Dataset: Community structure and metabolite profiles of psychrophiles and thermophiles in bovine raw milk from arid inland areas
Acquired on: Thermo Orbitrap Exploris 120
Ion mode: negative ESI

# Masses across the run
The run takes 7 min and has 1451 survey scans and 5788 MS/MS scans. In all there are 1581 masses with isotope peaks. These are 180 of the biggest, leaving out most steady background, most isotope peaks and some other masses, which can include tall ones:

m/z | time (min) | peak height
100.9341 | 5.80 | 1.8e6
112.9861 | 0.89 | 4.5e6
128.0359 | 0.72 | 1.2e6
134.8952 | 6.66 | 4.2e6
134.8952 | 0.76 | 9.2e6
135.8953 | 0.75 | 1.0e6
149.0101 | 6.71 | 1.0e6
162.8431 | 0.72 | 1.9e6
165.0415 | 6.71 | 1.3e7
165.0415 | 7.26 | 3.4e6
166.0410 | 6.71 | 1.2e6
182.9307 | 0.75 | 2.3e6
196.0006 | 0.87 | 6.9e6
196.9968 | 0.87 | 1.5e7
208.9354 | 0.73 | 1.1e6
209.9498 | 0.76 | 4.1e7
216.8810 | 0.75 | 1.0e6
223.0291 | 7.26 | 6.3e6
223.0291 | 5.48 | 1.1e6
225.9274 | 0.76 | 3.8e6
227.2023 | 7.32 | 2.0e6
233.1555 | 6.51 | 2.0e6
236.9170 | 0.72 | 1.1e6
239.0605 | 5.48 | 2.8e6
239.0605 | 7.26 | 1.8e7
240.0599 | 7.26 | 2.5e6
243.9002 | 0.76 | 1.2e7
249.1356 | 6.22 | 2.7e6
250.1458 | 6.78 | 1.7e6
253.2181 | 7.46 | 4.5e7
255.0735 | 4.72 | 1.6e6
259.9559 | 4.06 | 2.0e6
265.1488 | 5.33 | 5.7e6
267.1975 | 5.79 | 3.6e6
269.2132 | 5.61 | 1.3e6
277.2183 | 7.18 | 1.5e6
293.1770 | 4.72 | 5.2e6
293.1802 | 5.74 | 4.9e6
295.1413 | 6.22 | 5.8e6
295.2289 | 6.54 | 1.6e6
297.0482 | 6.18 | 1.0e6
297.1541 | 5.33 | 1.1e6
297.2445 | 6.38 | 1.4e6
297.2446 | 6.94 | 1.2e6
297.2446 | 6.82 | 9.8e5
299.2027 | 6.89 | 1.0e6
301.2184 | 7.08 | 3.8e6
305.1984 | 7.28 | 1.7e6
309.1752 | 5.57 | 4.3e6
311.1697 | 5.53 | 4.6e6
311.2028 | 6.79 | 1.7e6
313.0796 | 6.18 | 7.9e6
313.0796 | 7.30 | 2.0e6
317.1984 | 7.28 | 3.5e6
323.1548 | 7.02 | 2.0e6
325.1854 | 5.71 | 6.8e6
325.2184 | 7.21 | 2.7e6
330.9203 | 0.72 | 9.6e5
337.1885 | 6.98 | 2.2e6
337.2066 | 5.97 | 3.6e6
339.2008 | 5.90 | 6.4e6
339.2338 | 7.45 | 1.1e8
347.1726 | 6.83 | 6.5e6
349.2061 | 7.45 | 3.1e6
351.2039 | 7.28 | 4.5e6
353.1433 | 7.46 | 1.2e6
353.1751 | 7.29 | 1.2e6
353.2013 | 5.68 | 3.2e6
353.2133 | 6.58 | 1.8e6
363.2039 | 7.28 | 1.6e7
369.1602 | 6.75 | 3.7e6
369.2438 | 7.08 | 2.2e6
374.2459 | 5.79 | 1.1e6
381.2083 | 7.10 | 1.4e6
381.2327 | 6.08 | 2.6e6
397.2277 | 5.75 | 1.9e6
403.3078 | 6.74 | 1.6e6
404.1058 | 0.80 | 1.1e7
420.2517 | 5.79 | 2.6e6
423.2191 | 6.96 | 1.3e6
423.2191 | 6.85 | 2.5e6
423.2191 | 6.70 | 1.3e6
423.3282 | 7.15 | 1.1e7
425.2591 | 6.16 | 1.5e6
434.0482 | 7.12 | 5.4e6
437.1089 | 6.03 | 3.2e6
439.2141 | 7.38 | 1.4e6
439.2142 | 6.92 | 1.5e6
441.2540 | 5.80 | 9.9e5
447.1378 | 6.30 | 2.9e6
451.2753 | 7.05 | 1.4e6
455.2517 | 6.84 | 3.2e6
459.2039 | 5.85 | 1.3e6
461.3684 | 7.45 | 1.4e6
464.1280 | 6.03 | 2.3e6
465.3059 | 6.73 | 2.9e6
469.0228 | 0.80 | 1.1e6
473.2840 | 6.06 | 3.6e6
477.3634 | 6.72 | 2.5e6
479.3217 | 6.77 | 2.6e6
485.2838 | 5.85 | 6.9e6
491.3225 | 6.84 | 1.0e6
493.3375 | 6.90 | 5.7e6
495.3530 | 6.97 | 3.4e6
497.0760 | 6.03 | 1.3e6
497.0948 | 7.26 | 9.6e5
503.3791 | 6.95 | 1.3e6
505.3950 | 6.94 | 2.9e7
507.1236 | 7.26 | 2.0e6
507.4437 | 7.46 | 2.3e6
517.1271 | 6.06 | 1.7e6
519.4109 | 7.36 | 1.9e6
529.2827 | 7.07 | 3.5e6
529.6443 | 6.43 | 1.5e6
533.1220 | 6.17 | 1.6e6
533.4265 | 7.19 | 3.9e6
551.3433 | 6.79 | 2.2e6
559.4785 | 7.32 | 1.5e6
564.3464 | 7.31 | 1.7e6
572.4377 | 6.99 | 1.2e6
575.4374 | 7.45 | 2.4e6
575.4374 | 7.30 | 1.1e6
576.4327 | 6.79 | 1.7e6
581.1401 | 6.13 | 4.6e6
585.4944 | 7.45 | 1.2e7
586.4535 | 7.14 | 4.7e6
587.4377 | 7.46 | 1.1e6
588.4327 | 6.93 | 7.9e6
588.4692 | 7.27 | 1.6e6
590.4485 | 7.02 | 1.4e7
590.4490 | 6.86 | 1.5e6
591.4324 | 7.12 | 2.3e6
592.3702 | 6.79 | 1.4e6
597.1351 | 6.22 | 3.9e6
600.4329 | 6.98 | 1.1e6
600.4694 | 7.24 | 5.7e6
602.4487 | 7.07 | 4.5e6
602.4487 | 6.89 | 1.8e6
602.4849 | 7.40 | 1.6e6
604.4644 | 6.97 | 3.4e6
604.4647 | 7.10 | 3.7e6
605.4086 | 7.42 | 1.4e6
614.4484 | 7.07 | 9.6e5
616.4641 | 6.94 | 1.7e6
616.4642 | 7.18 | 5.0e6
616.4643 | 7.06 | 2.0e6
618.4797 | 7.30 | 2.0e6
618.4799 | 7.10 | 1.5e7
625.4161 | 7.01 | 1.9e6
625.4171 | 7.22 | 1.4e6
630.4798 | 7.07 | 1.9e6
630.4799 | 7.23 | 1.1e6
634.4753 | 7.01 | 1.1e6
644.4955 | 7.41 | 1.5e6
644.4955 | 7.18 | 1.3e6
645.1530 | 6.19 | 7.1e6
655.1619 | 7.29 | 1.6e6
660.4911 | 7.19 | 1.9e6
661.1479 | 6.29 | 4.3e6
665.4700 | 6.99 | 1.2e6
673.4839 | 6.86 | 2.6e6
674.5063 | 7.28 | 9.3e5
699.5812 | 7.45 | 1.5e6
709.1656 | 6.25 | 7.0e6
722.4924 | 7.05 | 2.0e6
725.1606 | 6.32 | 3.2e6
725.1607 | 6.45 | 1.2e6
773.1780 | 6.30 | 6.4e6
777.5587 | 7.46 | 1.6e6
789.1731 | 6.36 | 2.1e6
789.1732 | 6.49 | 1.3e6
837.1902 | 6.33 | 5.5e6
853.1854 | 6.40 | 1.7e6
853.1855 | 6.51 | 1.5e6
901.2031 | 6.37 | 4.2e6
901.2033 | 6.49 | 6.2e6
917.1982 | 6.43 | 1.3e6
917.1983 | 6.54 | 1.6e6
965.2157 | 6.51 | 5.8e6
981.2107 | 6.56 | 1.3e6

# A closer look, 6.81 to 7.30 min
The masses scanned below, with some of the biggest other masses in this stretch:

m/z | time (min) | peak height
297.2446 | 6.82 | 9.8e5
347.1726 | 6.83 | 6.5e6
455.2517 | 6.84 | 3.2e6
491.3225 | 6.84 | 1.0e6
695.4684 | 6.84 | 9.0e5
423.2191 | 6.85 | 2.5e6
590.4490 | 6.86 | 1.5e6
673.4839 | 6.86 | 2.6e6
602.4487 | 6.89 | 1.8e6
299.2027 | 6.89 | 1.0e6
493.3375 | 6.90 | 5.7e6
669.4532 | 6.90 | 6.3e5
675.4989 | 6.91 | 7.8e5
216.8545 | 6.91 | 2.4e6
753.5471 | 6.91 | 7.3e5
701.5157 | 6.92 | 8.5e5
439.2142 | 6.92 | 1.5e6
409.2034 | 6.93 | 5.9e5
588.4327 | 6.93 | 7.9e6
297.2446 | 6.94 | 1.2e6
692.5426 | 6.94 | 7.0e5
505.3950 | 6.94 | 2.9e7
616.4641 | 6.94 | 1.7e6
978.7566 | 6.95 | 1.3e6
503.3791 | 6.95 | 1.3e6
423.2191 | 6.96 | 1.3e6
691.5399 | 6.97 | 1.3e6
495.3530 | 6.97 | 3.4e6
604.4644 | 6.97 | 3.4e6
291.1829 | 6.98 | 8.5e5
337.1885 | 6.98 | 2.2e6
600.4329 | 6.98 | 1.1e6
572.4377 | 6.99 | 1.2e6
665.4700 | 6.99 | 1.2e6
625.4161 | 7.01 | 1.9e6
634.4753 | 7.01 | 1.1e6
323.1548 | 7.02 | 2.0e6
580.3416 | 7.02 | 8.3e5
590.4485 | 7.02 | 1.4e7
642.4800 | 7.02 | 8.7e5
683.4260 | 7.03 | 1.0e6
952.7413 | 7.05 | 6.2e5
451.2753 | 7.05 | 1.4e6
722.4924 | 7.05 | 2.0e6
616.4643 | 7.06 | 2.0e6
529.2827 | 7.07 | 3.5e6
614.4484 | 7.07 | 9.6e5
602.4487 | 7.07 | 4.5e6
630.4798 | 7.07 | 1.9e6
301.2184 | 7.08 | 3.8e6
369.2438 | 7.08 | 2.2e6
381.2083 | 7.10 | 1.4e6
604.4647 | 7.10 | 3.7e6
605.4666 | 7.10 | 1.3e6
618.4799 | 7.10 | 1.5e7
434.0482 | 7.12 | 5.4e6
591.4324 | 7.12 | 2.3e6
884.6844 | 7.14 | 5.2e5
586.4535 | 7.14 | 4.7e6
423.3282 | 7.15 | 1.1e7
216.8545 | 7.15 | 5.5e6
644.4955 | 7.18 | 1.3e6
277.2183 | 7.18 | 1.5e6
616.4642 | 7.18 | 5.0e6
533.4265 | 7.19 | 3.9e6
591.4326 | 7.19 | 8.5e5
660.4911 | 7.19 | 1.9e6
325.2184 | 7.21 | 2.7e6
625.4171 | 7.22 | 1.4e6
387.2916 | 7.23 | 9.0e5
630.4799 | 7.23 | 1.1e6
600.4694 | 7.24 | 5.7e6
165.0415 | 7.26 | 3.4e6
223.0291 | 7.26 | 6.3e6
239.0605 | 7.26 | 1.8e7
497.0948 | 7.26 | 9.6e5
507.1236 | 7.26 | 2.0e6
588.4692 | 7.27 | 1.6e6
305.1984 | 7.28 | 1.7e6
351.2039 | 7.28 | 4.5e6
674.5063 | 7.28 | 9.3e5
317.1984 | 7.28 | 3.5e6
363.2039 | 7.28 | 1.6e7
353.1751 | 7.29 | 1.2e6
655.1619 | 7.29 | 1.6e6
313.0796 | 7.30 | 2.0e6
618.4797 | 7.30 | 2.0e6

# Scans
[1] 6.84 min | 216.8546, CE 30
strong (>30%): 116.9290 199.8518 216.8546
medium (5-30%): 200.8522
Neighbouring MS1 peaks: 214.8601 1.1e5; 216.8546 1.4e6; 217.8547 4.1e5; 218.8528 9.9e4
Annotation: Likely inorganic or metal-containing ion.

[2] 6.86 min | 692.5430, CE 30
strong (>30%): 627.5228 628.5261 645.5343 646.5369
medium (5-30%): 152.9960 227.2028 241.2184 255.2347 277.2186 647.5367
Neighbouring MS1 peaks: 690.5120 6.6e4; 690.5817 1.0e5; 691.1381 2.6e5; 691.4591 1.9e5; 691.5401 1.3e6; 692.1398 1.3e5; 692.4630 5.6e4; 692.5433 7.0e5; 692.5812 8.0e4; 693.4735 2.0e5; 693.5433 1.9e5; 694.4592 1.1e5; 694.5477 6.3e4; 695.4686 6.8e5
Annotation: Likely inorganic or metal-containing ion.

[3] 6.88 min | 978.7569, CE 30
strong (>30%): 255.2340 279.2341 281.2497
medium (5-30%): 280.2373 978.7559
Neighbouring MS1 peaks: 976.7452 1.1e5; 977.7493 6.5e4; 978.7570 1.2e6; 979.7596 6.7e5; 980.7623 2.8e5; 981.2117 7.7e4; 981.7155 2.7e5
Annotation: Likely formula C57H106NO9P ([M-H]-, ion C57H105NO9P-).
Ranked candidates for C57H106NO9P [M-H]-: CCCCCC=CCC=CCCCCCCCC(=O)OC(COC(=O)CCCCCCCCCCCCCCC)COP(=O)(O)OCCNC(=O)CCCCCCCCCC=CCCCCCC, p=0.19 | not listed, p=0.81
Peak assignments: m/z 255.2340 C16H31O2- | m/z 279.2341 C18H31O2- | m/z 281.2497 C18H33O2- | m/z 978.7559 precursor

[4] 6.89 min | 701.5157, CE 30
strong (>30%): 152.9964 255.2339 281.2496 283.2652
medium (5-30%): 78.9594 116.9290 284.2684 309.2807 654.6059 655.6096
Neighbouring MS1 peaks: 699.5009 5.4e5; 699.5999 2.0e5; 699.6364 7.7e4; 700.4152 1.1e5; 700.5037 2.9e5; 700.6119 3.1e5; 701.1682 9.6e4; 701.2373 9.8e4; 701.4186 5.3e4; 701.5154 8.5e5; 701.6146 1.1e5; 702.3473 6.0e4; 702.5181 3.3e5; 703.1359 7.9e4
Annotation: [M-H]- of PA 18:0_18:1, C39H75O8P (rule-based lipid annotation).
Peak assignments: m/z 78.9594 O3P- | m/z 152.9964 C3H6O5P- | m/z 255.2339 C16H31O2- | m/z 281.2496 C18H33O2- | m/z 283.2652 C18H35O2- | m/z 309.2807 C20H37O2-

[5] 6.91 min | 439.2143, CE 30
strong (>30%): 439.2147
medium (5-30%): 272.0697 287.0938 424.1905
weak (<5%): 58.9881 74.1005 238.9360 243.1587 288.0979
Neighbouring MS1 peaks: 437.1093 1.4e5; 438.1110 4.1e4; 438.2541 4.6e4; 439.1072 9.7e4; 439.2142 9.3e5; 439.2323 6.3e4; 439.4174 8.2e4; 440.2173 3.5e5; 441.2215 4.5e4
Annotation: Likely formula C26H32O6 ([M-H]-, ion C26H31O6-).
Peak assignments: m/z 272.0697 C15H12O5-• | m/z 287.0938 C16H15O5- | m/z 424.1905 C25H28O6-• | m/z 439.2147 precursor

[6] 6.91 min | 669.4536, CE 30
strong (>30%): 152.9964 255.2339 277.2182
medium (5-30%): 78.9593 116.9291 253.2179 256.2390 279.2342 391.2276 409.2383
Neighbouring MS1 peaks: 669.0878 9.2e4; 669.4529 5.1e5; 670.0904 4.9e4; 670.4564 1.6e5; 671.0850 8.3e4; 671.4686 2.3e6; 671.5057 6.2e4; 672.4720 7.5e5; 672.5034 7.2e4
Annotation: Level 3: PA 16:0_18:3 | C37H67O8P | [M-H]-. Double-bond positions are not determined.
Peak assignments: m/z 78.9593 O3P- | m/z 152.9964 C3H6O5P- | m/z 253.2179 C16H29O2- | m/z 255.2339 C16H31O2- | m/z 277.2182 C18H29O2- | m/z 279.2342 C18H31O2- | m/z 391.2276 C19H36O6P- | m/z 409.2383 C19H38O7P-

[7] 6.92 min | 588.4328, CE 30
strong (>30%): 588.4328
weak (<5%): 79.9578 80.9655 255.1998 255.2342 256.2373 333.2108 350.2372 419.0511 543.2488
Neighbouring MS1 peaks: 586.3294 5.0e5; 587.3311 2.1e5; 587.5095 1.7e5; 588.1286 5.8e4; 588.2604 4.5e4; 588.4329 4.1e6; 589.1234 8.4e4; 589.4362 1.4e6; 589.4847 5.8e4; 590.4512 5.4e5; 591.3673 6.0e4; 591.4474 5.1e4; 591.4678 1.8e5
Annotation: Likely formula C32H63NO6S ([M-H]-, ion C32H62NO6S-).
Ranked candidates for C32H63NO6S [M-H]-: CC(C)CCCCCCCCCCCC(O)C(CS(=O)(=O)O)NC(=O)C(=O)CCCCCCCCCCC(C)C, p=0.29 | CCCCCC=CCCCCCCC(O)C(=O)NC(CS(=O)(=O)O)C(O)CCCCCCCCCCCCCC, p=0.17 | not listed, p=0.54
Peak assignments: m/z 80.9655 HO3S- | m/z 255.1998 C18H25N-• | m/z 255.2342 C16H31O2- | m/z 333.2108 C17H33O4S- | m/z 350.2372 C17H36NO4S- | m/z 588.4328 precursor

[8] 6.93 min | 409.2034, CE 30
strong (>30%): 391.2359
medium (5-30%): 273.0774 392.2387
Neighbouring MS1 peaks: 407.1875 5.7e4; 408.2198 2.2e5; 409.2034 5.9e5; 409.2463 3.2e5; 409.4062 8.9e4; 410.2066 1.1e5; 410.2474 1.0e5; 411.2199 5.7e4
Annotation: Composition C25H29O5-; not identified further. A better scan would help confirm this. Much of the strong signal is not assigned to this ion.

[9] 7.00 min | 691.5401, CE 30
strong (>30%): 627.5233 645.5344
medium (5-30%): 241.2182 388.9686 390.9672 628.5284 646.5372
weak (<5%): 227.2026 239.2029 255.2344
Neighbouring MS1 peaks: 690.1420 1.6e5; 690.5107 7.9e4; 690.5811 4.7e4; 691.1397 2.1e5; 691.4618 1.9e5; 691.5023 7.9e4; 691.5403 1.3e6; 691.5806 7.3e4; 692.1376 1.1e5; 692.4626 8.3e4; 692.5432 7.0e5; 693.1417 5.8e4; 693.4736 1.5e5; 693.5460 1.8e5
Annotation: Likely inorganic or metal-containing ion.

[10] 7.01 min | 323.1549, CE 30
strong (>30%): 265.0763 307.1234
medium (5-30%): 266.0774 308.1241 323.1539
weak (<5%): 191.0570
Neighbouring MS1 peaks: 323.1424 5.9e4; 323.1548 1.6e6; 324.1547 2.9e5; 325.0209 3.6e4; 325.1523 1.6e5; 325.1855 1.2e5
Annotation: Formula candidates: C14H27O6S-, score 0.55. The first would be C14H28O6S as [M-H]-. Under C14H27O6S-: assigned product ions: 307.1234 C13H23O6S-, 265.0763 C10H17O6S-, 191.0570 C7H11O6-. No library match.

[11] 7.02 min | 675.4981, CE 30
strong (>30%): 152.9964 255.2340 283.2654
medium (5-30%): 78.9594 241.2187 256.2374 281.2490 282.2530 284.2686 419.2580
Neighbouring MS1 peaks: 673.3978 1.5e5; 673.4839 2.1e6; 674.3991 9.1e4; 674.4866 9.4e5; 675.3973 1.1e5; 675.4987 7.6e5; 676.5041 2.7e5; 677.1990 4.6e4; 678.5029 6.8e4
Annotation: phosphatidic acid; PA 16:0_18:0; C37H73O8P; [M-H]-.
Peak assignments: m/z 78.9594 O3P- | m/z 152.9964 C3H6O5P- | m/z 241.2187 C15H29O2- | m/z 255.2340 C16H31O2- | m/z 281.2490 C18H33O2- | m/z 283.2654 C18H35O2- | m/z 419.2580 C21H40O6P-

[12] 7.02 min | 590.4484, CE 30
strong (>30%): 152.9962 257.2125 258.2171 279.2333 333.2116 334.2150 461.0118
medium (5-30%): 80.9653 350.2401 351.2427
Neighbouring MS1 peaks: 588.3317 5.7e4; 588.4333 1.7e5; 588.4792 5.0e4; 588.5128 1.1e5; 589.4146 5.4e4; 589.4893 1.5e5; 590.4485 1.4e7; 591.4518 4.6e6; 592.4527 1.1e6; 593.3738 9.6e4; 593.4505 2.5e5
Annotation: Tentative composition C32H64NO6S-.

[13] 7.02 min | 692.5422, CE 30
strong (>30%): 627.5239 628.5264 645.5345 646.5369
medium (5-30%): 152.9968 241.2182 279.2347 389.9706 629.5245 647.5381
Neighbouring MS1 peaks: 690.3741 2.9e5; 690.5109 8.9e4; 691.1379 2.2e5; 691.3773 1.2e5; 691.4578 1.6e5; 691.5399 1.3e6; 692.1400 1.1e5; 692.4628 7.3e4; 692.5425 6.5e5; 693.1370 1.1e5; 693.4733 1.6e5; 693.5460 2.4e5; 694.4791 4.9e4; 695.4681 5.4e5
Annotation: Likely inorganic or metal-containing ion.

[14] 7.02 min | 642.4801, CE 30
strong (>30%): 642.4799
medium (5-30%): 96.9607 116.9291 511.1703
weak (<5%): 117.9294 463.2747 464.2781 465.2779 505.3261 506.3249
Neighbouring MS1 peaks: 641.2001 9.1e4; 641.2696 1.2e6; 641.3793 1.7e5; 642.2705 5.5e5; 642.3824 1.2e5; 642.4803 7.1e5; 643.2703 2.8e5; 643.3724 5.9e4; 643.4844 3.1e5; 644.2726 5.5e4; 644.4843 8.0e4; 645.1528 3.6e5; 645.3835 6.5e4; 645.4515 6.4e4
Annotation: Tentative composition C36H68NO6S-. The spectrum may be mixed.

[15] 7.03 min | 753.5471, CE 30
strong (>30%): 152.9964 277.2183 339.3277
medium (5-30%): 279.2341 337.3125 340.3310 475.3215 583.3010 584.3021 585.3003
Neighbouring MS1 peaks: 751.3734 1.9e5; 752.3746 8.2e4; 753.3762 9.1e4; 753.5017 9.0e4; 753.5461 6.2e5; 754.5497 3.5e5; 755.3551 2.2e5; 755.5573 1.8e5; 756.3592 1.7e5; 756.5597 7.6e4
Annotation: Lipid: PA 18:3_22:0 (C43H79O8P, [M-H]-).
Peak assignments: m/z 152.9964 C3H6O5P- | m/z 277.2183 C18H29O2- | m/z 279.2341 C18H31O2- | m/z 337.3125 C22H41O2- | m/z 339.3277 C22H43O2- | m/z 475.3215 C25H48O6P-

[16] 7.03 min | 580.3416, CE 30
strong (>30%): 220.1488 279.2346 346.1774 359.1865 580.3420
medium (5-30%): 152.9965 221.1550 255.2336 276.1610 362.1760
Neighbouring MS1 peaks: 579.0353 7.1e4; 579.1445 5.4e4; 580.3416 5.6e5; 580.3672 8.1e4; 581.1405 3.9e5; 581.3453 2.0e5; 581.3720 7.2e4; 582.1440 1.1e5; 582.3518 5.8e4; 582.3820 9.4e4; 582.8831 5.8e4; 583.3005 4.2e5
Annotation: Likely formula C33H47N3O6 ([M-H]-, ion C33H46N3O6-).
Peak assignments: m/z 221.1550 C14H21O2- | m/z 255.2336 C16H31O2- | m/z 276.1610 C16H22NO3- | m/z 279.2346 C18H31O2- | m/z 346.1774 C18H24N3O4- | m/z 359.1865 C21H27O5- | m/z 362.1760 C23H24NO3- | m/z 580.3420 precursor

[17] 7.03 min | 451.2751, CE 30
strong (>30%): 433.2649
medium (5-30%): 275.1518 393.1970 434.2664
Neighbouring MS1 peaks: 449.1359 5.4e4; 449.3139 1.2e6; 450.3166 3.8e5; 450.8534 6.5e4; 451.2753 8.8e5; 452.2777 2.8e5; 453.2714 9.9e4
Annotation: Mass differences fit H2O to 433.2649. Formula candidates: C23H39N4O3S-, score 0.22. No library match.

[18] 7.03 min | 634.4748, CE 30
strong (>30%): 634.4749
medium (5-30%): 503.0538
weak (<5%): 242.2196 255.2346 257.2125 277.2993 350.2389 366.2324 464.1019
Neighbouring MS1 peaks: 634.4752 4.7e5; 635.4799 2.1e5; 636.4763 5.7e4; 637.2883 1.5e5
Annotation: Tentative composition C34H68NO7S-. This ion alone may not settle the call.

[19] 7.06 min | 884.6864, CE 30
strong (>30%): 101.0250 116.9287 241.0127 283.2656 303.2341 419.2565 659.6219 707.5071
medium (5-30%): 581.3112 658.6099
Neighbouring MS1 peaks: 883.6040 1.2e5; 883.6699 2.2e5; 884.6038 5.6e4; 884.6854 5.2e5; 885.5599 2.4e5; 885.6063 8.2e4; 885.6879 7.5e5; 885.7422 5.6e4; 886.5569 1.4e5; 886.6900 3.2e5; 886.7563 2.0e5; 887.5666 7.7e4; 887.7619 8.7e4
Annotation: No confident formula. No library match.

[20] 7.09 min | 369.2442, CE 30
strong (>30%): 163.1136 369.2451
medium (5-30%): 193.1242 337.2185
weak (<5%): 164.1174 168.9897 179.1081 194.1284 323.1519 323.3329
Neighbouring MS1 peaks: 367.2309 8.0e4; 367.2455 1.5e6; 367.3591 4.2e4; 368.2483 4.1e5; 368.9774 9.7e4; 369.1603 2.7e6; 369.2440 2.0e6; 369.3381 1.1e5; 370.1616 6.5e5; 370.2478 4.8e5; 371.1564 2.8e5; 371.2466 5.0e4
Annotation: Likely formula C24H34O3 ([M-H]-, ion C24H33O3-).
Peak assignments: m/z 163.1136 C11H15O- | m/z 179.1081 C11H15O2- | m/z 193.1242 C12H17O2- | m/z 337.2185 C23H29O2- (loss of CH4O) | m/z 369.2451 precursor

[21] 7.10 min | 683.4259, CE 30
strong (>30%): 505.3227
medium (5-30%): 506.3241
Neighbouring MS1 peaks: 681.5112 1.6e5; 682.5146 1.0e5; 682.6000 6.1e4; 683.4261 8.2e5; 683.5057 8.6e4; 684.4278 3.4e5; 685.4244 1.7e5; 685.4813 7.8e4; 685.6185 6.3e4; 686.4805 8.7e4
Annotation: Formula candidates: C34H59N4O10-, score 0.16. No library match.

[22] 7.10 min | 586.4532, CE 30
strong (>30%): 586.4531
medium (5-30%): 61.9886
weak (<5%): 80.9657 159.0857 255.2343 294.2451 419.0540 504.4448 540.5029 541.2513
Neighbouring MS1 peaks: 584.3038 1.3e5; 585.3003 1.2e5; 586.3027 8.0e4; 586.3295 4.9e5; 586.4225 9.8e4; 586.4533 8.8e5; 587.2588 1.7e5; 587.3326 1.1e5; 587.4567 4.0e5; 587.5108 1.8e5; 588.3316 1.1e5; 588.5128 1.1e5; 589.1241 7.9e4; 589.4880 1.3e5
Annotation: Tentative composition C33H64NO5S-.
Peak assignments: m/z 80.9657 HO3S- | m/z 159.0857 C8H15OS- | m/z 255.2343 C16H31O2- | m/z 294.2451 C18H32NO2- | m/z 586.4531 precursor

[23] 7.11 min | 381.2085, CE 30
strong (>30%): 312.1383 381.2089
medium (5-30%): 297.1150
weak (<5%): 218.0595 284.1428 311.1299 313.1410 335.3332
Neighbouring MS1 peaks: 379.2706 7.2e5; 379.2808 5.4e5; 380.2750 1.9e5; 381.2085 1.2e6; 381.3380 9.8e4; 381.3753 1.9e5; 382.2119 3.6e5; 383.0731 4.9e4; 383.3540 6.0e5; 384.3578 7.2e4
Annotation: Likely formula C24H30O4 ([M-H]-, ion C24H29O4-).
Peak assignments: m/z 297.1150 C18H17O4- (loss of C6H12) | m/z 311.1299 C19H19O4- (loss of C5H10) | m/z 312.1383 C19H20O4-• | m/z 381.2089 precursor

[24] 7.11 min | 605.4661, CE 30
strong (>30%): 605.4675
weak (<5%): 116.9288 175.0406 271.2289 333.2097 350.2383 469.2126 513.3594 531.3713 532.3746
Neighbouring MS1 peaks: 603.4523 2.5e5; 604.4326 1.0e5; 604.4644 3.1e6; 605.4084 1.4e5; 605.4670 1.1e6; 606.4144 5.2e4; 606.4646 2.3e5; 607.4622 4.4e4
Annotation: Likely formula C33H67NO6S ([M-H]-, ion C33H66NO6S-). What was isolated is the M+1 isotope of that ion.

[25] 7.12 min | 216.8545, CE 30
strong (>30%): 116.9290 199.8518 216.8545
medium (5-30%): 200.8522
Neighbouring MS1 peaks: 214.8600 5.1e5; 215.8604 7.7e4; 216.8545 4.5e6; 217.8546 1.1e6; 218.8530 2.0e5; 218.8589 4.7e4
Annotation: Likely inorganic or metal-containing ion.

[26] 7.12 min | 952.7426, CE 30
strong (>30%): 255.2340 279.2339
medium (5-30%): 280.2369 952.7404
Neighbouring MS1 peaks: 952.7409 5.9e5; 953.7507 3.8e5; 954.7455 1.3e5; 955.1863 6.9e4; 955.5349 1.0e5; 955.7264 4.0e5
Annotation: Likely formula C55H104NO9P ([M-H]-, ion C55H103NO9P-).
Peak assignments: m/z 255.2340 C16H31O2- | m/z 279.2339 C18H31O2- | m/z 952.7404 precursor

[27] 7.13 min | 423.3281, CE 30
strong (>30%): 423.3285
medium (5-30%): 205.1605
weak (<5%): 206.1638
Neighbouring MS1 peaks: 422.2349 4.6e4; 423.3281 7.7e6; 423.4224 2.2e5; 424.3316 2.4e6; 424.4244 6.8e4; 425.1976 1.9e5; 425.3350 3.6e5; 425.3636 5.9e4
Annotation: Likely formula C29H44O2 ([M-H]-, ion C29H43O2-).
Ranked candidates for C29H44O2 [M-H]-: CC(C)(C)c1cc(Cc2cc(C(C)(C)C)cc(C(C)(C)C)c2O)c(O)c(C(C)(C)C)c1, p=0.21 | Antioxidant 702, CC(C)(C)c1cc(Cc2cc(C(C)(C)C)c(O)c(C(C)(C)C)c2)cc(C(C)(C)C)c1O, p=0.08 | CC(C)(C)CC(C)(C)c1ccc(O)c(Cc2cc(C(C)(C)CC(C)(C)C)ccc2O)c1, p=0.08 | CC(C)(C)c1cc(O)c(Cc2c(O)cc(C(C)(C)C)cc2C(C)(C)C)c(C(C)(C)C)c1, p=0.04 | not listed, p=0.59
Peak assignments: m/z 205.1605 C14H21O- | m/z 423.3285 precursor

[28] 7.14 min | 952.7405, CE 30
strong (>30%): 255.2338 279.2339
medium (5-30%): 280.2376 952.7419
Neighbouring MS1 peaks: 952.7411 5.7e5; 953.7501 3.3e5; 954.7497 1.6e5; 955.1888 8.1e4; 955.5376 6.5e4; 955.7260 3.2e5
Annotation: Likely formula C55H104NO9P ([M-H]-, ion C55H103NO9P-).
Peak assignments: m/z 255.2338 C16H31O2- | m/z 279.2339 C18H31O2- | m/z 952.7419 precursor

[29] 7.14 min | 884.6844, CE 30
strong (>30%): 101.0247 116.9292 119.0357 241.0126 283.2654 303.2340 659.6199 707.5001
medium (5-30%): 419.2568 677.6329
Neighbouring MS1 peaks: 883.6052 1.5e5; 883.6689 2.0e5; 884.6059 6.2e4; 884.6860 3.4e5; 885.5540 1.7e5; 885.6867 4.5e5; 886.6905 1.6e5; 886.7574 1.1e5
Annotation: No confident formula. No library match.

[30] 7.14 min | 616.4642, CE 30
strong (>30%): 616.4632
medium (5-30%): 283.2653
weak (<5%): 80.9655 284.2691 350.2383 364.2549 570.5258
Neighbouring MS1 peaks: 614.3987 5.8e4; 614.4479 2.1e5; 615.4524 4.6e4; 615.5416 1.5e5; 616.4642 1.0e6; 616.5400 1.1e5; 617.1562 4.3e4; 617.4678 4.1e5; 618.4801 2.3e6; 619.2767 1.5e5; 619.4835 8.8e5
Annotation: Likely formula C34H67NO6S ([M-H]-, ion C34H66NO6S-). A better scan would help confirm this.
Ranked candidates for C34H67NO6S [M-H]-: Flavocristamide A, CC(C)CCCCCCCCCC=CC(O)C(CS(=O)(=O)O)NC(=O)CC(O)CCCCCCCCCCCC(C)C, p=0.35 | CCCCCCCCCCCCC=CC(O)C(CS(=O)(=O)O)NC(=O)C(O)CCCCCCCCCCCCCCC, p=0.05 | not listed, p=0.60
Peak assignments: m/z 80.9655 HO3S- | m/z 283.2653 C18H35O2- | m/z 350.2383 C17H36NO4S- | m/z 364.2549 C18H38NO4S- | m/z 616.4632 precursor

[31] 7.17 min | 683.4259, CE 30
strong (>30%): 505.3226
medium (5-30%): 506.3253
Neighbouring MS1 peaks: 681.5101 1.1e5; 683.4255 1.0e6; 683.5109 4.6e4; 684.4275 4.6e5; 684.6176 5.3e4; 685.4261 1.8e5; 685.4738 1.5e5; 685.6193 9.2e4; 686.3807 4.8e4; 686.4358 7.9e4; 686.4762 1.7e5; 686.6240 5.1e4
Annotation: Formula candidates: C34H59N4O10-, score 0.24. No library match.

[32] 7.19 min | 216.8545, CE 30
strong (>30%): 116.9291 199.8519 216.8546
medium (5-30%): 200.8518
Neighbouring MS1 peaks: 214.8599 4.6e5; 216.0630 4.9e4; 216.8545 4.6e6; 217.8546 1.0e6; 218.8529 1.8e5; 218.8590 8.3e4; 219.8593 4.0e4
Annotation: Likely inorganic or metal-containing ion.

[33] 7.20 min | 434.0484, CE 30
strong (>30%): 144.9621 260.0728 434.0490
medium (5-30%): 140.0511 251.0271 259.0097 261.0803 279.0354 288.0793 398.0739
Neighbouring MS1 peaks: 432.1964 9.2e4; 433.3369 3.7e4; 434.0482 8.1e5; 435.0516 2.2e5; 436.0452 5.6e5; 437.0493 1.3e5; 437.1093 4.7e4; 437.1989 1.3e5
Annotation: Tentatively O=C(Nc1ccccc1)c1cc2ccccc2c(N=Nc2cc(Cl)ccc2Cl)c1O or a related isomer (C23H15Cl2N3O2, [M-H]-).
Ranked candidates for C23H15Cl2N3O2 [M-H]-: O=C(Nc1ccccc1)c1cc2ccccc2c(N=Nc2cc(Cl)ccc2Cl)c1O, p=0.41 | O=C(Nc1ccccc1)c1cc2ccccc2c(N=Nc2ccc(Cl)cc2Cl)c1O (in silico), p=0.04 | not listed, p=0.55
Peak assignments: m/z 140.0511 C10H6N- | m/z 144.9621 C6H3Cl2- | m/z 251.0271 C16H8ClO- | m/z 259.0097 C15H9Cl2- | m/z 260.0728 C17H10NO2- | m/z 261.0803 C17H11NO2-• | m/z 288.0793 C17H10N3O2- | m/z 434.0490 precursor

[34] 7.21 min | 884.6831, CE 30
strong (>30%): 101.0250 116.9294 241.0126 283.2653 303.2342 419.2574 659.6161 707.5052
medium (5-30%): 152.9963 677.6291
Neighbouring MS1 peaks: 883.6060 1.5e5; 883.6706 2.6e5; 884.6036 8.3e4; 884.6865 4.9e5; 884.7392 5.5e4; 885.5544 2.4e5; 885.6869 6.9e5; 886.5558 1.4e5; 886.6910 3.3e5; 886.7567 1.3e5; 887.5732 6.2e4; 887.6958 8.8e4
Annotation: No confident formula. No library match.

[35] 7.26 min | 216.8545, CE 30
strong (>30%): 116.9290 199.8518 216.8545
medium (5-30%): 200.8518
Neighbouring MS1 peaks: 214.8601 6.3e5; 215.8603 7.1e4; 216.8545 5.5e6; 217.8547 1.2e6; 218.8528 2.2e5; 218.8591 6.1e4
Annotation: Likely inorganic or metal-containing ion.

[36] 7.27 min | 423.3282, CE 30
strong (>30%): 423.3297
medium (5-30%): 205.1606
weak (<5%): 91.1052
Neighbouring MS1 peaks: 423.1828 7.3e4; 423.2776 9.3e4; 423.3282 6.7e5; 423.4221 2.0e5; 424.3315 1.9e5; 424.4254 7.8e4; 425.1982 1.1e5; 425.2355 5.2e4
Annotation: Likely formula C29H44O2 ([M-H]-, ion C29H43O2-). Likely class: Benzene and substituted derivatives. A better scan would help confirm this.
Peak assignments: m/z 205.1606 C14H21O- | m/z 423.3297 precursor

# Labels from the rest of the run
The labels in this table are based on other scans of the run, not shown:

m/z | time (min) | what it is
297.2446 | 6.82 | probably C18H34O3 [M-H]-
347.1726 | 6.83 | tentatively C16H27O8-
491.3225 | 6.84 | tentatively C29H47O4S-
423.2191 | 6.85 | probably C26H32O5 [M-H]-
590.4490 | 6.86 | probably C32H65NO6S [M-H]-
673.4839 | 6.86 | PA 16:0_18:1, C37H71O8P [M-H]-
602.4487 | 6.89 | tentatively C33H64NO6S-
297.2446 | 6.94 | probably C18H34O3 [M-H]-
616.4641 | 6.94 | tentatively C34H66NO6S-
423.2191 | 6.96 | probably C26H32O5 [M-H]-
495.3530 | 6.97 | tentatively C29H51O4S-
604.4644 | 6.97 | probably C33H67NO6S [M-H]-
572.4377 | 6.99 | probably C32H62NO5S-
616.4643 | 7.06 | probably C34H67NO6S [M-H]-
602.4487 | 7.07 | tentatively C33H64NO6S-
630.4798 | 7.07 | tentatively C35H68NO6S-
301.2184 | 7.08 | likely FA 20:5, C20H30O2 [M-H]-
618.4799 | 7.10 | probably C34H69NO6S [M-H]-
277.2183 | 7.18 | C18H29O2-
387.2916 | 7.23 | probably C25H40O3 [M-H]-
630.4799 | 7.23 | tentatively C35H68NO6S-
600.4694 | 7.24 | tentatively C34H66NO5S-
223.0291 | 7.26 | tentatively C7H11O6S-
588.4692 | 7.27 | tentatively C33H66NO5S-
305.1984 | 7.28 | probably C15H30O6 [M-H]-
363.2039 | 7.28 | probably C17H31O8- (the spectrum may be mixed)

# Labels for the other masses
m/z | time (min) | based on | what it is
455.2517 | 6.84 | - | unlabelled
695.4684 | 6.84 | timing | probably [M+Na-2H]- of the molecule that gives 673.4839 (PA 16:0_18:1)
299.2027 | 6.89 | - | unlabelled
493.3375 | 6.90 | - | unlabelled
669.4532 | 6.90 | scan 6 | PA 16:0_18:3, C37H67O8P [M-H]-
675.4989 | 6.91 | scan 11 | PA 16:0_18:0, C37H73O8P [M-H]-
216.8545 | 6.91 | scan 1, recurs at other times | probably an inorganic or metal-containing ion (perhaps background, or a peak's tail)
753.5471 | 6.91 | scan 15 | PA 18:3_22:0, C43H79O8P [M-H]-
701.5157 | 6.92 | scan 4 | PA 18:0_18:1, C39H75O8P [M-H]-
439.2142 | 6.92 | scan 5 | probably C26H32O6 [M-H]-
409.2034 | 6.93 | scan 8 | probably C25H29O5- (the spectrum may be mixed)
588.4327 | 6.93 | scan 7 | probably C32H63NO6S [M-H]-
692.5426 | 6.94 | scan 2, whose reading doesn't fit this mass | unlabelled
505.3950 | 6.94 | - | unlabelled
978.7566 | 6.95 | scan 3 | probably C57H106NO9P [M-H]-
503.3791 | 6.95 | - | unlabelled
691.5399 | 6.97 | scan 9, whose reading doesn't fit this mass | unlabelled
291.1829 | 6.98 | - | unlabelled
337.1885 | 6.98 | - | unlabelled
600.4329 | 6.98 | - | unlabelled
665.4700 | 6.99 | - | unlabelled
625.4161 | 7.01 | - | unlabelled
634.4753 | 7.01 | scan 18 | tentatively C34H68NO7S-
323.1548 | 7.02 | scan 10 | unlabelled
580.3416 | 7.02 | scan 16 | probably C33H47N3O6 [M-H]-
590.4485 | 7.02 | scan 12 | tentatively C32H64NO6S-
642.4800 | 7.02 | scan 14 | tentatively C36H68NO6S- (the spectrum may be mixed)
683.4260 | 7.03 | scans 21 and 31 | unlabelled
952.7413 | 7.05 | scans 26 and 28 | probably C55H104NO9P [M-H]-
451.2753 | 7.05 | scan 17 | unlabelled
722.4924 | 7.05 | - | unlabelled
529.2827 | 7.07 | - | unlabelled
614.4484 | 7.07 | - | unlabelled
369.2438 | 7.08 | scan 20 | probably C24H34O3 [M-H]-
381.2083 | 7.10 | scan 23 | probably C24H30O4 [M-H]-
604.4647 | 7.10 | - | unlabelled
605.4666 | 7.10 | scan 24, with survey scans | probably an isotope peak of 604.4647
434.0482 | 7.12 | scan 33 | tentatively O=C(Nc1ccccc1)c1cc2ccccc2c(N=Nc2cc(Cl)ccc2Cl)c1O or an isomer, C23H15Cl2N3O2 [M-H]-
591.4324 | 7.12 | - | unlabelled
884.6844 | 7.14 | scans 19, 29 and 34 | unlabelled
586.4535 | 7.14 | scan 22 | tentatively C33H64NO5S-
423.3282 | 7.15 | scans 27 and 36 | probably C29H44O2 [M-H]-
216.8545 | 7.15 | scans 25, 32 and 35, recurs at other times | probably an inorganic or metal-containing ion (perhaps background, or a peak's tail)
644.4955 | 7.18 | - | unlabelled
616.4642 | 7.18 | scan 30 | probably C34H67NO6S [M-H]-
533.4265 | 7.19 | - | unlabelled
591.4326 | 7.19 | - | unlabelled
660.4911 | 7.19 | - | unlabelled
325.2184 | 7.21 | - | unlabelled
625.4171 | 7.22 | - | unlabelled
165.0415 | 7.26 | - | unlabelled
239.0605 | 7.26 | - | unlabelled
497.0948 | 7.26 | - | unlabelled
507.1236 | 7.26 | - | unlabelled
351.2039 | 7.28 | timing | probably [M+HCOO]- of the molecule that gives 305.1984 (C15H30O6)
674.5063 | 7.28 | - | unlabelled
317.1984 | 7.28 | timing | probably [M-H]- of the molecule that gives 363.2039 (C16H30O6)
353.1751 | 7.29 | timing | probably [M+Cl]- of the molecule that gives 363.2039 (C16H30O6)
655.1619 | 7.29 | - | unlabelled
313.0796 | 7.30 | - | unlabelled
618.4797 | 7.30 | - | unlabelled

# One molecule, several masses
- At 6.86 min, 2 masses probably come from one molecule, PA 16:0_18:1 (C37H71O8P): 673.4839 [M-H]- and 695.4684 [M+Na-2H]-.
- At 7.28 min, 2 masses probably come from one molecule, C15H30O6: 305.1984 [M-H]- and 351.2039 [M+HCOO]-.
- At 7.28 min, 3 masses probably come from one molecule, C16H30O6: 363.2039 [M+HCOO]-, 317.1984 [M-H]- and 353.1751 [M+Cl]-.